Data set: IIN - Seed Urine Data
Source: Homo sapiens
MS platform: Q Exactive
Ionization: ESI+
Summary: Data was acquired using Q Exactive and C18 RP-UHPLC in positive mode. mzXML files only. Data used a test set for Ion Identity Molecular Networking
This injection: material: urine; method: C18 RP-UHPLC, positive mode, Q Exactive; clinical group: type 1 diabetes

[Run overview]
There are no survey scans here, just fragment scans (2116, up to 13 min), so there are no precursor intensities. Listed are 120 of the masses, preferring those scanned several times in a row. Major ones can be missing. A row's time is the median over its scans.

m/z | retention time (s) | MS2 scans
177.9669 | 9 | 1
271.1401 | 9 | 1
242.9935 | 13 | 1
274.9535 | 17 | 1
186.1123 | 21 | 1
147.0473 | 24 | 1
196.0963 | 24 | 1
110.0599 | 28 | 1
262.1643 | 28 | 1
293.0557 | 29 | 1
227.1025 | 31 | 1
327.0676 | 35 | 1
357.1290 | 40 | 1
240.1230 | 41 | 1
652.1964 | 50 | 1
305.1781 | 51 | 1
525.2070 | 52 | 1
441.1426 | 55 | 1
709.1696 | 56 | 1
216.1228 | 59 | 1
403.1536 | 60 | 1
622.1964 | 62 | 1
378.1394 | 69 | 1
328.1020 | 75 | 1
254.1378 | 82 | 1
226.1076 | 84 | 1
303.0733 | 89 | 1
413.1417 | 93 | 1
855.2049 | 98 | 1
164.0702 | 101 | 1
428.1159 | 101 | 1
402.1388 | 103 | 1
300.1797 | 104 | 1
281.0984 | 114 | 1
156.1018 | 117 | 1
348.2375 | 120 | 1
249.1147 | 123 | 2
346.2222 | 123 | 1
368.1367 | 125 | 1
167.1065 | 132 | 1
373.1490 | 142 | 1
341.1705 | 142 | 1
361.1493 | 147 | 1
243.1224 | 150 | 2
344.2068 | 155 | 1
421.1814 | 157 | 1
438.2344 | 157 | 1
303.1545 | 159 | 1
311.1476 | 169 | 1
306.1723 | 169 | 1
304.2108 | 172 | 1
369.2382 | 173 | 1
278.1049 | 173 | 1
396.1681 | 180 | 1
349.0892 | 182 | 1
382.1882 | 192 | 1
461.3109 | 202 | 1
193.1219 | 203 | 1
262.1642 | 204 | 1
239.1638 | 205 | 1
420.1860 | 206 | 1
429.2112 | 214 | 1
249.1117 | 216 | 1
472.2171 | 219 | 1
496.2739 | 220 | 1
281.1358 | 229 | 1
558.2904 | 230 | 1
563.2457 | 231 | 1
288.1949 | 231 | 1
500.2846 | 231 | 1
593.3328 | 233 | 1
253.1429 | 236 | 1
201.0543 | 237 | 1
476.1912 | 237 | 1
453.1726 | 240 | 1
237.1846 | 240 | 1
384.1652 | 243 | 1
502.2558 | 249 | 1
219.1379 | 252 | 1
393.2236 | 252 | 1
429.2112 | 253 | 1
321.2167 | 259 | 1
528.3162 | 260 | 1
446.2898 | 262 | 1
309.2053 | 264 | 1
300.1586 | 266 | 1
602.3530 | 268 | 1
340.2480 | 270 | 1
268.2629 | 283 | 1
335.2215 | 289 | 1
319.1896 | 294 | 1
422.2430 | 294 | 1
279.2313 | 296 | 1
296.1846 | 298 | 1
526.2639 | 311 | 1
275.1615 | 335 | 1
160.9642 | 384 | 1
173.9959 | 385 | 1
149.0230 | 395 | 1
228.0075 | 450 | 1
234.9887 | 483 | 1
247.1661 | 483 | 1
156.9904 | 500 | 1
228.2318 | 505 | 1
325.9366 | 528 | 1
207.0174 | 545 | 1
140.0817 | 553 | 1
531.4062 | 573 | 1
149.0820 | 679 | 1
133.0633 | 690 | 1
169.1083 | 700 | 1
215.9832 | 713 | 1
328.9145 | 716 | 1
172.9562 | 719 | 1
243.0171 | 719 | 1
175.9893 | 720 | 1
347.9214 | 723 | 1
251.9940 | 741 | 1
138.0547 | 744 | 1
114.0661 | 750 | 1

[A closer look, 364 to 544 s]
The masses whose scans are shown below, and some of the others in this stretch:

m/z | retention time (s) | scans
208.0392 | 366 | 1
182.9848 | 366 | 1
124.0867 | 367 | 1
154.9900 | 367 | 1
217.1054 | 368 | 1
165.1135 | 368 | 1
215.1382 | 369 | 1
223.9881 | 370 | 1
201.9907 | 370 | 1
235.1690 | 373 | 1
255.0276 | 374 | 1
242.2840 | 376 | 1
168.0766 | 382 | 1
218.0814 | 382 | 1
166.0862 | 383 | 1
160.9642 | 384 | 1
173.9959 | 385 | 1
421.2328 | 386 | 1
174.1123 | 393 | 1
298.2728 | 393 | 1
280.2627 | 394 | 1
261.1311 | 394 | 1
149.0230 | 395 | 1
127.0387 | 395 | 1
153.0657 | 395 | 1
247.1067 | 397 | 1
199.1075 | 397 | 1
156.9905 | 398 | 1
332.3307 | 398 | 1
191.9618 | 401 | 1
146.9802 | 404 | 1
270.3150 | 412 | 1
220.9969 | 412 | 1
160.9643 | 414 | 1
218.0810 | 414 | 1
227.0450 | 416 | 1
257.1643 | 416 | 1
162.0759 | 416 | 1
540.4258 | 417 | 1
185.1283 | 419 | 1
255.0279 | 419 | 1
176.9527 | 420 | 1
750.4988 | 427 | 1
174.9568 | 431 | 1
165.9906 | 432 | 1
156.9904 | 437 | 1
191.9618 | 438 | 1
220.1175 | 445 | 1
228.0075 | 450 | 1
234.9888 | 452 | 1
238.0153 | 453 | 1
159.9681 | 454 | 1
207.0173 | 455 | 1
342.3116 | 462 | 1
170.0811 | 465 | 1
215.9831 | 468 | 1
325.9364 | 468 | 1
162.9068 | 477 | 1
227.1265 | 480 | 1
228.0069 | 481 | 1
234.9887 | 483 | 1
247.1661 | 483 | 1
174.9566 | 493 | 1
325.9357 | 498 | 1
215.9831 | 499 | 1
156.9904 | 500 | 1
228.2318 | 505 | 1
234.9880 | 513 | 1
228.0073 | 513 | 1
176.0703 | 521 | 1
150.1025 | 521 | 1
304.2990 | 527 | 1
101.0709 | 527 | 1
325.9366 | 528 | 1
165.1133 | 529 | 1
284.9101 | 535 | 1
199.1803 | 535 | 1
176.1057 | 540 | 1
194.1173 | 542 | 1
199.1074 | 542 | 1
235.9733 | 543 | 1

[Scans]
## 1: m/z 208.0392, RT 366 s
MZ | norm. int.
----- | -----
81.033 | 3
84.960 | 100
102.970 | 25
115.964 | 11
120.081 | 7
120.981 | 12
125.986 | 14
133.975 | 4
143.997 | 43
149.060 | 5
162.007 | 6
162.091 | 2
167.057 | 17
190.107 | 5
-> Likely calcium adduct ion: CaC7H10N3O2+. (p = 0.80)

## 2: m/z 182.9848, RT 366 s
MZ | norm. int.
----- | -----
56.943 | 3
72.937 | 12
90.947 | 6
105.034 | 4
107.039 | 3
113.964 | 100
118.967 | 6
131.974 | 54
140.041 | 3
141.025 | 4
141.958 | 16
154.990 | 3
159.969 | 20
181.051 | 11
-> Reads as inorganic or metal-containing ion. (p = 0.80)

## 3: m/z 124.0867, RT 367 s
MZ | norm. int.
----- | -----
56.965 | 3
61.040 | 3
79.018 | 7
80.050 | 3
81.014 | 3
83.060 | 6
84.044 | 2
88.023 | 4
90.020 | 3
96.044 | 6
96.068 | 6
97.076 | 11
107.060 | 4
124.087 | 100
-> Composition C6H10N3+; not identified further.

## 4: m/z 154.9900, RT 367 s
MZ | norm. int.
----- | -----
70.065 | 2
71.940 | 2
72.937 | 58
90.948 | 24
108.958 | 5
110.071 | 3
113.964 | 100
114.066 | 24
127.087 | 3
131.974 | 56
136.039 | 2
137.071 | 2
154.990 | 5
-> Reads as inorganic or metal-containing ion. (p = 0.80)

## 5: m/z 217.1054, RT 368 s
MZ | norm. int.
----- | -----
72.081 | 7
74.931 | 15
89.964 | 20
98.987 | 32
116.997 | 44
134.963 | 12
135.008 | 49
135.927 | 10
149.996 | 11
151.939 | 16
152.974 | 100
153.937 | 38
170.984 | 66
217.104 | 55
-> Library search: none. Formula: undetermined. By mass alone: 72.081 C4H10N+.

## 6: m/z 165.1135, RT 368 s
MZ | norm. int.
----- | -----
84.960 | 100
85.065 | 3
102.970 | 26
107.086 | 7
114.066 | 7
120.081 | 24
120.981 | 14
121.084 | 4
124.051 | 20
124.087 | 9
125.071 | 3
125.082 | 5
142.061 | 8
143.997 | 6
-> Composition C8H13N4+; not identified further. A better scan would help confirm this. Some main peaks are unassigned, so the spectrum may be mixed.

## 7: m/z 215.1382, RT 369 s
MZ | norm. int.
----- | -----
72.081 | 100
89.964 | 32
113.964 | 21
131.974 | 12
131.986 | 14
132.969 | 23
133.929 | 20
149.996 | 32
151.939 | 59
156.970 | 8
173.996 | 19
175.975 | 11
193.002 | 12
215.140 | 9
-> Best ion formula, uncertain: C10H19N2O3+. This ion alone may not settle the call. Some main peaks are unassigned, so the spectrum may be mixed.

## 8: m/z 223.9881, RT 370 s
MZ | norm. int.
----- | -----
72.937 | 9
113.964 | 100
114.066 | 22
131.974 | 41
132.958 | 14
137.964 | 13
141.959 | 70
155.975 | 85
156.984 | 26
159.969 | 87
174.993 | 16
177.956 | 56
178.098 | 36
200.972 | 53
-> Reads as inorganic or metal-containing ion. (p = 0.80)

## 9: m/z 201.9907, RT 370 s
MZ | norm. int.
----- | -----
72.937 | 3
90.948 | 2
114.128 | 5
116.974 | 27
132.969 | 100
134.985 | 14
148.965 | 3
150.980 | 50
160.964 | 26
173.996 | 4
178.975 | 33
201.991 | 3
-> Reads as inorganic or metal-containing ion. (p = 0.80)

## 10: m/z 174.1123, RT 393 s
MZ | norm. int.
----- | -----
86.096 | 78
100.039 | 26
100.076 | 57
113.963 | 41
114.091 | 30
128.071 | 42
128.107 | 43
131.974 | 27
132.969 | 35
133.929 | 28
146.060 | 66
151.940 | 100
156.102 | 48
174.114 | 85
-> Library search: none. Formula: undetermined. Neutral losses: H2O to 156.102, CH2O2 to 128.107, C2H6O to 128.071, C2H4O2 to 114.091. By mass alone: 156.102 C8H14NO2+, 128.107 C7H14NO+, 128.071 C6H10NO2+, 114.091 C6H12NO+, 100.039 C4H6NO2+, 86.096 C5H12N+. Commonly read as 86.096 (leucine or isoleucine immonium), though other structures fit.

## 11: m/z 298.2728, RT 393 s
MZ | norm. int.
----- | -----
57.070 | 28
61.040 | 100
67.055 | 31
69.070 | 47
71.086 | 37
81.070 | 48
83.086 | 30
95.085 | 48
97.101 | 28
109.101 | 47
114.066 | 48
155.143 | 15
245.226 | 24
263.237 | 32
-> Composition C18H36NO2+; not identified further. (p = 1.00).
Peaks:
57.070: C4H9+
67.055: C5H7+
69.070: C5H9+
71.086: C5H11+
81.070: C6H9+
83.086: C6H11+
95.085: C7H11+
97.101: C7H13+
109.101: C8H13+
155.143: C10H19O+
245.226: C18H29+
263.237: C18H31O+

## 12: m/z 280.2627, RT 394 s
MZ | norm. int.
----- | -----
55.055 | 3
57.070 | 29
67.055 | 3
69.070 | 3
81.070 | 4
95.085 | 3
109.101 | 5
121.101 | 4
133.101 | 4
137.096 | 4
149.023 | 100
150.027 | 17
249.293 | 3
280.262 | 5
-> Composition C18H34NO+; not identified further. This ion alone may not settle the call. Some main peaks are unassigned, so the spectrum may be mixed.

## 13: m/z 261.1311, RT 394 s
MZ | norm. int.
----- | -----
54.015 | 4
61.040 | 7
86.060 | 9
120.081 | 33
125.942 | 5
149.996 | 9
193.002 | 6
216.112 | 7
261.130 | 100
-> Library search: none. Formula: undetermined. By mass alone: 120.081 C8H10N+, 86.060 C4H8NO+. Commonly read as 120.081 (phenylalanine immonium), though other structures fit.

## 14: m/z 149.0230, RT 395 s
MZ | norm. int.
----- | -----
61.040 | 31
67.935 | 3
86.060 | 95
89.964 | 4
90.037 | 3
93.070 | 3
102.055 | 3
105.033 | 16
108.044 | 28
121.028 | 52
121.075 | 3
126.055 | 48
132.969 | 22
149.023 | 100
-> Composition C8H5O3+; not identified further. A better scan would help confirm this.

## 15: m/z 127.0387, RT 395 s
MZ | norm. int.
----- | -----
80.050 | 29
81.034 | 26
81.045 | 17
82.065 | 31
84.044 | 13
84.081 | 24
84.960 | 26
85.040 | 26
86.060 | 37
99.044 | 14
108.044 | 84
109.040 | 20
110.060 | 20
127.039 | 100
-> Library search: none. Formula: undetermined. Neutral losses: CO to 99.044, CH2O2 to 81.034. By mass alone: 99.044 C5H7O2+, 85.040 C3H5N2O+, 81.045 C4H5N2+, 81.034 C5H5O+.

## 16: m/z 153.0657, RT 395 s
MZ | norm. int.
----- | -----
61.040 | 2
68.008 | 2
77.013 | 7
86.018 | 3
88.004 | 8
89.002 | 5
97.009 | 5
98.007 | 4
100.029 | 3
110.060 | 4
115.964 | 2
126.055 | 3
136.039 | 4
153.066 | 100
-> Composition C7H9N2O2+; not identified further.

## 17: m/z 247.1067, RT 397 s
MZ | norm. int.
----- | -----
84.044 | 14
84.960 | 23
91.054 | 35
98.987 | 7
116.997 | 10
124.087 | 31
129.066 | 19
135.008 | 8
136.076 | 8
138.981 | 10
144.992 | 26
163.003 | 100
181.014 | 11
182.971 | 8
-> Composition C13H15N2O3+; not identified further. Some main peaks are unassigned, so the spectrum may be mixed.

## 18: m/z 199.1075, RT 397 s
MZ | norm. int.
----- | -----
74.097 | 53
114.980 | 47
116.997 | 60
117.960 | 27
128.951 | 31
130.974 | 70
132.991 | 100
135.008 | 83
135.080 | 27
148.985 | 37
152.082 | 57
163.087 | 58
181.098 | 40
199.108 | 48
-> Composition C9H15N2O3+; not identified further. This ion alone may not settle the call. Some main peaks are unassigned, so the spectrum may be mixed.

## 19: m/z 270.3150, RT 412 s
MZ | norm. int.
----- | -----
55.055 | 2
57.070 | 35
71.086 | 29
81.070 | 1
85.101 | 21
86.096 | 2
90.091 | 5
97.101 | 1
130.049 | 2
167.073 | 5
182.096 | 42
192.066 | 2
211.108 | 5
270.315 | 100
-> Composition C18H40N+; not identified further. (p = 1.00). Class: Organonitrogen compounds.
Peaks:
55.055: C4H7+
57.070: C4H9+
71.086: C5H11+
85.101: C6H13+
86.096: C5H12N+
270.315: C18H40N+ (precursor)

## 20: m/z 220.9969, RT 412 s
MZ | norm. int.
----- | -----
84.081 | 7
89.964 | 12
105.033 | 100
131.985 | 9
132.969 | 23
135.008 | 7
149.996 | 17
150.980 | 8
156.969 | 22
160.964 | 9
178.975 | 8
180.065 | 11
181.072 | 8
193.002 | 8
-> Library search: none. Formula: undetermined.

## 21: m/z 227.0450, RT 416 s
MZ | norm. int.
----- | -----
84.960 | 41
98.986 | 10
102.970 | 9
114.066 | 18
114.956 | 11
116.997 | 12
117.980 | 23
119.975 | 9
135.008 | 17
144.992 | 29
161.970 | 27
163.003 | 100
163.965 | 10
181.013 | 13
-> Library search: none. Formula: undetermined.

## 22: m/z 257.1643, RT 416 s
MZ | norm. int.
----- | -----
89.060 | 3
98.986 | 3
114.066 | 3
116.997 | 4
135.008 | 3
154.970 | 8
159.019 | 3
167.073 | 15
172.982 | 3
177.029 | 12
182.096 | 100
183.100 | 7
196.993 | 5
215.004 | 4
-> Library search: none. Tentative formulas, best first: C16H21N2O+ 0.22.

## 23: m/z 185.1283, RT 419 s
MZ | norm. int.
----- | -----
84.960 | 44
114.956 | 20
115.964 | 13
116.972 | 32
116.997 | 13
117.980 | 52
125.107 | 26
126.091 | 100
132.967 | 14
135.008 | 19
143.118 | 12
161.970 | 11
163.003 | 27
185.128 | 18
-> Best ion formula, uncertain: C9H17N2O2+. Some main peaks are unassigned, so the spectrum may be mixed.

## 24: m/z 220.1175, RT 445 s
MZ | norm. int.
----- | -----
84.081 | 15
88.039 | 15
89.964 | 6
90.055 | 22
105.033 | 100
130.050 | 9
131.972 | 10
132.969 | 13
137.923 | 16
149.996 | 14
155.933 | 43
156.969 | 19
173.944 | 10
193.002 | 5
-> Likely formula C9H17NO5 ([M+H]+, ion C9H18NO5+). (p = 0.92).
Ranked candidates for C9H17NO5 [M+H]+:
pantothenic acid, CC(C)(CO)C(O)C(=O)NCCC(=O)O 8%
2-[(2,4-dihydroxy-3,3-dimethylbutanoyl)amino]propanoic acid, CC(NC(=O)C(O)C(C)(C)CO)C(=O)O 5%
none of these 87%
Peaks:
84.081: C5H10N+
88.039: C3H6NO2+
90.055: C3H8NO2+
105.033: C7H5O+
130.050: C5H8NO3+

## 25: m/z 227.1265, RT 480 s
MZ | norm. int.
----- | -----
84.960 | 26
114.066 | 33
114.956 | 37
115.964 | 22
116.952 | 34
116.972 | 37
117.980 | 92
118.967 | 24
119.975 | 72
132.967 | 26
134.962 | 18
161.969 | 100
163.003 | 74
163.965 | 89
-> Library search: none. Formula: undetermined. By mass alone: 114.066 C4H8N3O+.

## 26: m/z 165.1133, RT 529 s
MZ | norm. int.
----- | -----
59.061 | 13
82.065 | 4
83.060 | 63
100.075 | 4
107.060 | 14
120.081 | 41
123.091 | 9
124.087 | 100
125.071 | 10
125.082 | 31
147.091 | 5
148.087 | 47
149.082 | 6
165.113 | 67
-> Composition C8H13N4+; not identified further. (p = 1.00).
Peaks:
59.061: C2H7N2+
82.065: C5H8N+
83.060: C4H7N2+
107.060: C6H7N2+
123.091: C7H11N2+
124.087: C6H10N3+
125.082: C5H9N4+
148.087: C8H10N3+
149.082: C7H9N4+
165.113: C8H13N4+ (precursor)

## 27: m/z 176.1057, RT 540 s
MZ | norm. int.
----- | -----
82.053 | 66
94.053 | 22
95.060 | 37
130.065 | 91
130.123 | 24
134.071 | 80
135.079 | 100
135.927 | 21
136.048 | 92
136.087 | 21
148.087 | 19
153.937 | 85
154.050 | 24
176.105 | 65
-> Best ion formula, uncertain: C11H14NO+. This spectrum alone may not be enough to confirm it.

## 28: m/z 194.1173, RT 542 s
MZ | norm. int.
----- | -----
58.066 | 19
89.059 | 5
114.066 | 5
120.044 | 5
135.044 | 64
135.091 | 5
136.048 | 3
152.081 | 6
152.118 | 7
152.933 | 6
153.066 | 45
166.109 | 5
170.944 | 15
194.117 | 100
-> Likely formula C11H15NO2 ([M+H]+, ion C11H16NO2+). (p = 0.90).
Peaks:
58.066: C3H8N+
120.044: C7H6NO+
135.044: C8H7O2+
194.117: C11H16NO2+ (precursor)

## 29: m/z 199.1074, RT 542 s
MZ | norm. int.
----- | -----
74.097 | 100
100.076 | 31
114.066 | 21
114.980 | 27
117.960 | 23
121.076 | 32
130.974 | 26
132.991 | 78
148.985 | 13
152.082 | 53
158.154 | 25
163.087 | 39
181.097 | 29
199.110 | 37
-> Likely formula C9H14N2O3 ([M+H]+, ion C9H15N2O3+).

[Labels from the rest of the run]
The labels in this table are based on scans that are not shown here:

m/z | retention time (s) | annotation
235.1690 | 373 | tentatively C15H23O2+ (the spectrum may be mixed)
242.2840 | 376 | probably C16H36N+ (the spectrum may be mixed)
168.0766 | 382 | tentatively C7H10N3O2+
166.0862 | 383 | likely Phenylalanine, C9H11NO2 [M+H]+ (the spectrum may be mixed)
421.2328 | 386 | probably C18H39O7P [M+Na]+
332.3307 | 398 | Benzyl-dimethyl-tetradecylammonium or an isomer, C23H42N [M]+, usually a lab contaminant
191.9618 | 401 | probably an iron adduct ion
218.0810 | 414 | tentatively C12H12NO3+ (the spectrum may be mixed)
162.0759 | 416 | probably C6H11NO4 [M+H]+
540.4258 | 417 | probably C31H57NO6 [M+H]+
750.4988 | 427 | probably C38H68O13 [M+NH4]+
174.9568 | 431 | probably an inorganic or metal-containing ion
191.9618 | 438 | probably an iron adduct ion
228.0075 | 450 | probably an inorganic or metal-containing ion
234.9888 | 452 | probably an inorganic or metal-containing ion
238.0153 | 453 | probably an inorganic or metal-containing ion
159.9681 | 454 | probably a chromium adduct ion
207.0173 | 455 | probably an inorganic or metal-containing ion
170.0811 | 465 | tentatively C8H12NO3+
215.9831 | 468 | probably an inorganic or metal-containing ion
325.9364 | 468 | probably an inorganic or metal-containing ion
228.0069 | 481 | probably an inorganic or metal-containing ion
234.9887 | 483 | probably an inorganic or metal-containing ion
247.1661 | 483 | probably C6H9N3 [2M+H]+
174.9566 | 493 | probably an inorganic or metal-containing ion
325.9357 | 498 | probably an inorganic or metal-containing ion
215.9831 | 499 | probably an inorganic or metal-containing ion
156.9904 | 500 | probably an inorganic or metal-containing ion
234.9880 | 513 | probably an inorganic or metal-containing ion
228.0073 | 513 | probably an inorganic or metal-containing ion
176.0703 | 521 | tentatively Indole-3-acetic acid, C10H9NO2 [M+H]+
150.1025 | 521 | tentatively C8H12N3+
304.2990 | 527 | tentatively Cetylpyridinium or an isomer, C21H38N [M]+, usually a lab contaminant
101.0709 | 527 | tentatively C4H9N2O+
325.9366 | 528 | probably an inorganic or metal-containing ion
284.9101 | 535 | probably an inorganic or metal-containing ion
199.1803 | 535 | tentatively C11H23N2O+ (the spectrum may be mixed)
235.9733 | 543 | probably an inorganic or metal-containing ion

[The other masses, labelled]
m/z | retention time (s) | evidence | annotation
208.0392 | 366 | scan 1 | probably a calcium adduct ion
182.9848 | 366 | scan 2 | probably an inorganic or metal-containing ion
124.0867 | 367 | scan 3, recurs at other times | probably C6H10N3+ (perhaps background, or a peak's tail)
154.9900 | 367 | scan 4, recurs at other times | probably an inorganic or metal-containing ion (perhaps background, or a peak's tail)
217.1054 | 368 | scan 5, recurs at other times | unknown (perhaps background, or a peak's tail)
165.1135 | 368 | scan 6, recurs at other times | probably C8H13N4+ (the spectrum may be mixed) (perhaps background, or a peak's tail)
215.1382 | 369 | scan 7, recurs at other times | tentatively C10H19N2O3+ (the spectrum may be mixed) (perhaps background, or a peak's tail)
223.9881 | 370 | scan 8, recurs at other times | probably an inorganic or metal-containing ion (perhaps background, or a peak's tail)
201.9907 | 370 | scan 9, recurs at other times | probably an inorganic or metal-containing ion (perhaps background, or a peak's tail)
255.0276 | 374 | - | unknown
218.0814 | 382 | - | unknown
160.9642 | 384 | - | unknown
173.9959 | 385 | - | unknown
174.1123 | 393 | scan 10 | unknown
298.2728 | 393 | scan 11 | C18H36NO2+
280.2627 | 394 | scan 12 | probably C18H34NO+ (the spectrum may be mixed)
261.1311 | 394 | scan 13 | unknown
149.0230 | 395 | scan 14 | probably C8H5O3+
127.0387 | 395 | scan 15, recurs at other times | unknown (perhaps background, or a peak's tail)
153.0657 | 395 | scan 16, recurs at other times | probably C7H9N2O2+ (perhaps background, or a peak's tail)
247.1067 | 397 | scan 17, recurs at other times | probably C13H15N2O3+ (the spectrum may be mixed) (perhaps background, or a peak's tail)
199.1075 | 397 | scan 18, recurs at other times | probably C9H15N2O3+ (the spectrum may be mixed) (perhaps background, or a peak's tail)
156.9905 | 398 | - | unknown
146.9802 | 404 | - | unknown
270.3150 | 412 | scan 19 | C18H40N+
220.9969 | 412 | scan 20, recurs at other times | unknown (perhaps background, or a peak's tail)
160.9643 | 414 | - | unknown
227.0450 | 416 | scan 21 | unknown
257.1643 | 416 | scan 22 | unknown
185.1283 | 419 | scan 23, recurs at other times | tentatively C9H17N2O2+ (the spectrum may be mixed) (perhaps background, or a peak's tail)
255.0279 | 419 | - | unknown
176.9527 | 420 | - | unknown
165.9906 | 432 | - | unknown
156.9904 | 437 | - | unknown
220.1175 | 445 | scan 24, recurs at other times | probably C9H17NO5 [M+H]+ (perhaps background, or a peak's tail)
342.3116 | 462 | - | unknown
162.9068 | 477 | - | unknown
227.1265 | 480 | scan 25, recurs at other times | unknown (perhaps background, or a peak's tail)
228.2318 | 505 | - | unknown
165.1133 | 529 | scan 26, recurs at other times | C8H13N4+ (perhaps background, or a peak's tail)
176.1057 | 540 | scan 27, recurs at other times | tentatively C11H14NO+ (perhaps background, or a peak's tail)
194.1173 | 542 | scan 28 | probably C11H15NO2 [M+H]+
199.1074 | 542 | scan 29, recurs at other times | probably C9H14N2O3 [M+H]+ (perhaps background, or a peak's tail)